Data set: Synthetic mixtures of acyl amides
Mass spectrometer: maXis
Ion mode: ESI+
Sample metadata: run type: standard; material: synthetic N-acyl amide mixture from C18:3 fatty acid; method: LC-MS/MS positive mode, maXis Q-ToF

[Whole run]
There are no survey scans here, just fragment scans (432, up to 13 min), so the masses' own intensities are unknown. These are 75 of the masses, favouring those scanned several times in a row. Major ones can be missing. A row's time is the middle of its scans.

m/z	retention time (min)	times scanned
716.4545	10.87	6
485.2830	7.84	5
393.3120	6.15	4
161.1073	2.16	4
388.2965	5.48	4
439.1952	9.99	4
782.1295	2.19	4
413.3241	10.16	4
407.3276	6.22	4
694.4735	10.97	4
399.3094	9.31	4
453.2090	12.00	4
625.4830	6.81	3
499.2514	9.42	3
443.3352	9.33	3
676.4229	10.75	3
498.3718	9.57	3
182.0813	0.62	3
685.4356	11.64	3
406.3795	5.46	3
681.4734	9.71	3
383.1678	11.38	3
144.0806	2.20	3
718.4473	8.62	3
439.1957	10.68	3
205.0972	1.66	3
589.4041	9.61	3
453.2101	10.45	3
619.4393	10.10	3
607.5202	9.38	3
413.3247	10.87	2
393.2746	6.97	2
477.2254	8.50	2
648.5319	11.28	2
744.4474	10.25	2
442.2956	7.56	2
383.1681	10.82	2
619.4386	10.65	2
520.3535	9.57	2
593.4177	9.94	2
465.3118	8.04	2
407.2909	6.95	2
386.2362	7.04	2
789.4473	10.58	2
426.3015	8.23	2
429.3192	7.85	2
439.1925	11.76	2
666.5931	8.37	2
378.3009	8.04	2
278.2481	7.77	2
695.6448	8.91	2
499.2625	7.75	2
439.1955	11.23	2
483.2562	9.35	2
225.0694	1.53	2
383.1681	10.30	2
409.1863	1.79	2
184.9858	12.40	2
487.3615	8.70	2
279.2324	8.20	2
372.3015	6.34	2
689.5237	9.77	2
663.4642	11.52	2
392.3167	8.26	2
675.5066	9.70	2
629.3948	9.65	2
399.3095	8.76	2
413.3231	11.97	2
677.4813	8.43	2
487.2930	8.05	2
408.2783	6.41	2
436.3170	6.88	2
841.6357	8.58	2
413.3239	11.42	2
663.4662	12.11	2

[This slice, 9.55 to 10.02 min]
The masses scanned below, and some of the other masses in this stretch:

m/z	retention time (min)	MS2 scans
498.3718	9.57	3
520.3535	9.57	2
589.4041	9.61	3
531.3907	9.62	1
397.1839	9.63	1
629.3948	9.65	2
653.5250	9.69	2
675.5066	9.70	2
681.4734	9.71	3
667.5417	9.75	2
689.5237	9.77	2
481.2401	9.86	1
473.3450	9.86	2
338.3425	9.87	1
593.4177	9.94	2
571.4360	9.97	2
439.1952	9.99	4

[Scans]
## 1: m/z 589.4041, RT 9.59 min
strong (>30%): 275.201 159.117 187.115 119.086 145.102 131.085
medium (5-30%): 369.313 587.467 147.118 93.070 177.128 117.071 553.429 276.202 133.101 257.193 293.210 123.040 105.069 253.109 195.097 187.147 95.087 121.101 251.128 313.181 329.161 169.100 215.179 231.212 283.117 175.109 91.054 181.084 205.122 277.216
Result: By mass alone: 133.101 C10H13+, 131.085 C10H11+, 121.101 C9H13+, 93.070 C7H9+, 91.054 C7H7+. Often a marker: 91.054 (benzyl or tropylium); isomers are possible. No confident formula. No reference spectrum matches.

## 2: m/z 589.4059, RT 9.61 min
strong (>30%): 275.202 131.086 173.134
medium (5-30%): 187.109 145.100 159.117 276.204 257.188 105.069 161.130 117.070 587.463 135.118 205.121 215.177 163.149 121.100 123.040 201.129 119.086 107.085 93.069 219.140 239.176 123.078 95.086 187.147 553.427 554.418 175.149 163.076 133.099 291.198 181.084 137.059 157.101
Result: Neutral losses: HCl to 553.427. By mass alone: 159.117 C12H15+, 157.101 C12H13+, 131.086 C10H11+, 121.100 C9H13+, 119.086 C9H11+, 117.070 C9H9+, 107.085 C8H11+, 95.086 C7H11+. No confident formula. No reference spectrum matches.

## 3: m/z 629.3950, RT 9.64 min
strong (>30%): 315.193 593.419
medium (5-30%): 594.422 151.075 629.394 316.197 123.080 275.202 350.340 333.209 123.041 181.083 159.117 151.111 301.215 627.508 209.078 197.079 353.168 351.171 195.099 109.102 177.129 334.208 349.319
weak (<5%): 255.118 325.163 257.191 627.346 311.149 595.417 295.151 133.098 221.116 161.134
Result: By mass alone: 159.117 C12H15+, 151.075 C9H11O2+, 123.080 C8H11O+. No confident formula. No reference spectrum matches.

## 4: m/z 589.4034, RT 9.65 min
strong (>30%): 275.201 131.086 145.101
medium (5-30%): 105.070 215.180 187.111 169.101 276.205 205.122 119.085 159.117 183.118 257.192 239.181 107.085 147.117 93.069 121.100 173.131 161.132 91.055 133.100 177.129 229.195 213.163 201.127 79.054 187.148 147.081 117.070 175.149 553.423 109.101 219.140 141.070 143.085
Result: By mass alone: 169.101 C13H13+, 161.132 C12H17+, 159.117 C12H15+, 147.117 C11H15+, 145.101 C11H13+, 143.085 C11H11+, 131.086 C10H11+, 119.085 C9H11+, 117.070 C9H9+, 109.101 C8H13+, 107.085 C8H11+, 105.070 C8H9+, 93.069 C7H9+, 91.055 C7H7+, 79.054 C6H7+. No confident formula. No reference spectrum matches.

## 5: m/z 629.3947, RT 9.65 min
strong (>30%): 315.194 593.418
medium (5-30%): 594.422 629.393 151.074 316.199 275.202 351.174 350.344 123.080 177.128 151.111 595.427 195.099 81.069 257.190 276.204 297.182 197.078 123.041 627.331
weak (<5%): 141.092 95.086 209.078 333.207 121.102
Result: Neutral losses: HCl to 593.418. By mass alone: 151.111 C10H15O+, 123.080 C8H11O+, 81.069 C6H9+. No confident formula. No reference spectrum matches.

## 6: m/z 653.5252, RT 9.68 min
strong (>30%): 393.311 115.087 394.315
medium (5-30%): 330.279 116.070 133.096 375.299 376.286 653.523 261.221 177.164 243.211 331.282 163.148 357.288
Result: By mass alone: 163.148 C12H19+, 133.096 C5H13N2O2+, 116.070 C5H10NO2+, 115.087 C5H11N2O+. No confident formula. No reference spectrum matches.

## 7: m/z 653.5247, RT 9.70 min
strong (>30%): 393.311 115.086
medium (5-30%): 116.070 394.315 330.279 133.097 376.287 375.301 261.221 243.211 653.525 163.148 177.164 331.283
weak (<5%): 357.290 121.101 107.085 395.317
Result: By mass alone: 163.148 C12H19+, 133.097 C5H13N2O2+, 116.070 C5H10NO2+, 115.086 C5H11N2O+. Tentative formulas, best first: C41H69N2O4+ 0.38. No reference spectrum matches.

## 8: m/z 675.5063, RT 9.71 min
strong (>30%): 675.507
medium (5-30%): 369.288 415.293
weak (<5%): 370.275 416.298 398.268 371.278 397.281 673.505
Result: Tentative formulas, best first: C38H67N4O6+ 0.16. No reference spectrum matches.

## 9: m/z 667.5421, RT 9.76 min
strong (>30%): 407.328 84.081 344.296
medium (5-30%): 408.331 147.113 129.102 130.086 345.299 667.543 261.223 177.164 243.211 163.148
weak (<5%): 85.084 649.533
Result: Tentatively CCCCCC=CCC=CCC=CCCCCC(=O)NCCCCC(NC(=O)CCCCC=CCC=CCC=CCCCCC)C(=O)O or a related isomer (C42H70N2O4, [M+H]+).
Peak assignments:
- 84.081 C5H10N+
- 129.102 C6H13N2O+
- 130.086 C6H12NO2+
- 147.113 C6H15N2O2+
- 163.148 C12H19+
- 177.164 C13H21+
- 243.211 C18H27+
- 407.328 C24H43N2O3+
- 667.543 C42H71N2O4+ precursor

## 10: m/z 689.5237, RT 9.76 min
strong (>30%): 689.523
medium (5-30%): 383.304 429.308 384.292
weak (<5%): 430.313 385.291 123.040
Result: Elutes with scan 9, and together they fit one molecule, C42H70N2O4, as [M+H]+ there and [M+Na]+ here. Tentatively CCCCCC=CCC=CCC=CCCCCC(=O)NCCCCC(NC(=O)CCCCC=CCC=CCC=CCCCCC)C(=O)O or a related isomer (C42H70N2O4, [M+Na]+). Class: Carboxylic acids and derivatives. Another ion of the same compound would help confirm this.
Peak assignments:
- 429.308 C24H42N2NaO3+
- 689.523 C42H70N2NaO4+ precursor

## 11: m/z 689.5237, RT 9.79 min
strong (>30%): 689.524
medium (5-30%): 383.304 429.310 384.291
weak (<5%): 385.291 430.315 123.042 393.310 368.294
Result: Appears at about the same time as scan 9, and together they fit one molecule, C42H70N2O4, as [M+H]+ there and [M+Na]+ here. Tentatively CCCCCC=CCC=CCC=CCCCCC(=O)NCCCCC(NC(=O)CCCCC=CCC=CCC=CCCCCC)C(=O)O or a related isomer (C42H70N2O4, [M+Na]+). Another ion of the same compound would help confirm this.
Peak assignments:
- 368.294 C25H38NO+
- 383.304 C25H39N2O+
- 393.310 C23H41N2O3+
- 429.310 C26H41N2O3+
- 689.524 C42H70N2NaO4+ precursor

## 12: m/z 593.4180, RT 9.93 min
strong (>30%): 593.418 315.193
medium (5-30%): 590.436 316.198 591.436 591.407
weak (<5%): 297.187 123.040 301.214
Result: Ion formula probably C36H58NaO5+. Another ion of the same compound would help confirm this.
Peak assignments:
- 301.214 C18H30NaO2+
- 315.193 C18H28NaO3+
- 593.418 C36H58NaO5+ precursor

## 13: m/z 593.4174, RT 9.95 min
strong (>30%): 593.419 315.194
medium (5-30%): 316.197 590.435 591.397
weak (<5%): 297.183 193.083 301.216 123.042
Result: Ion formula probably C36H58NaO5+. Another ion of the same compound would help confirm this.
Peak assignments:
- 193.083 C9H14NaO3+
- 297.183 C20H25O2+
- 301.216 C20H29O2+
- 315.194 C20H27O3+
- 593.419 C36H58NaO5+ precursor

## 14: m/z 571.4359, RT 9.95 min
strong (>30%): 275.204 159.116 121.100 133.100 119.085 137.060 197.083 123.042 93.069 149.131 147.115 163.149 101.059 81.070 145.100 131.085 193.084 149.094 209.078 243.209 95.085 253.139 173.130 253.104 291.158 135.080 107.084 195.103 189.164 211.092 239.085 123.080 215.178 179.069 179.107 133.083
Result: Ion formula probably C36H59O5+.
Peak assignments:
- 81.070 C6H9+
- 93.069 C7H9+
- 95.085 C7H11+
- 101.059 C5H9O2+
- 119.085 C9H11+
- 123.080 C8H11O+
- 131.085 C10H11+
- 133.100 C10H13+
- 135.080 C9H11O+
- 137.060 C8H9O2+
- 145.100 C11H13+
- 149.131 C11H17+
- 159.116 C12H15+
- 179.069 C10H11O3+
- 179.107 C11H15O2+
- 189.164 C14H21+
- 215.178 C16H23+
- 291.158 C17H23O4+

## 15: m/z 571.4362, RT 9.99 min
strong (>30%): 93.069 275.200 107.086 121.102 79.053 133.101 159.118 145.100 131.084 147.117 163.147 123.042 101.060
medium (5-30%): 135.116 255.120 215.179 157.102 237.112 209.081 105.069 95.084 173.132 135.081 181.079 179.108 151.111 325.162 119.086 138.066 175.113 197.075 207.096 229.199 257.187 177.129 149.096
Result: Ion formula probably C36H59O5+.
Peak assignments:
- 79.053 C6H7+
- 93.069 C7H9+
- 101.060 C5H9O2+
- 105.069 C8H9+
- 107.086 C8H11+
- 119.086 C9H11+
- 133.101 C10H13+
- 135.081 C9H11O+
- 135.116 C10H15+
- 145.100 C11H13+
- 147.117 C11H15+
- 149.096 C10H13O+
- 151.111 C10H15O+
- 157.102 C12H13+
- 163.147 C12H19+
- 173.132 C13H17+
- 209.081 C11H13O4+
- 215.179 C16H23+
- 237.112 C13H17O4+
- 275.200 C18H27O2+

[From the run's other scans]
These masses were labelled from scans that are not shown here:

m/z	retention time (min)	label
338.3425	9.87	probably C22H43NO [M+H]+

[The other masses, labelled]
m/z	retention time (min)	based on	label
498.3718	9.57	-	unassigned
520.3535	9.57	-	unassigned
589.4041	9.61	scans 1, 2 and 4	unassigned
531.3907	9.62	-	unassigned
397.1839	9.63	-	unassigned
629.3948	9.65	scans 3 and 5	unassigned
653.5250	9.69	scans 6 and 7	unassigned
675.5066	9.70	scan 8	unassigned
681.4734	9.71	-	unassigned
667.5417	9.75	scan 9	tentatively CCCCCC=CCC=CCC=CCCCCC(=O)NCCCCC(NC(=O)CCCCC=CCC=CCC=CCCCCC)C(=O)O or an isomer, C42H70N2O4 [M+H]+
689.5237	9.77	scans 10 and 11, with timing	probably [M+Na]+ of the molecule that gives 667.5417 (C42H70N2O4)
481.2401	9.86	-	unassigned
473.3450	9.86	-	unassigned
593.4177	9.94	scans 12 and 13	tentatively C36H58NaO5+
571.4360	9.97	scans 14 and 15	tentatively C36H59O5+
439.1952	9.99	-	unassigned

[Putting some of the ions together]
- At 9.75 min, 2 masses probably come from one molecule, tentatively CCCCCC=CCC=CCC=CCCCCC(=O)NCCCCC(NC(=O)CCCCC=CCC=CCC=CCCCCC)C(=O)O or an isomer (C42H70N2O4): 667.5417 [M+H]+ and 689.5237 [M+Na]+.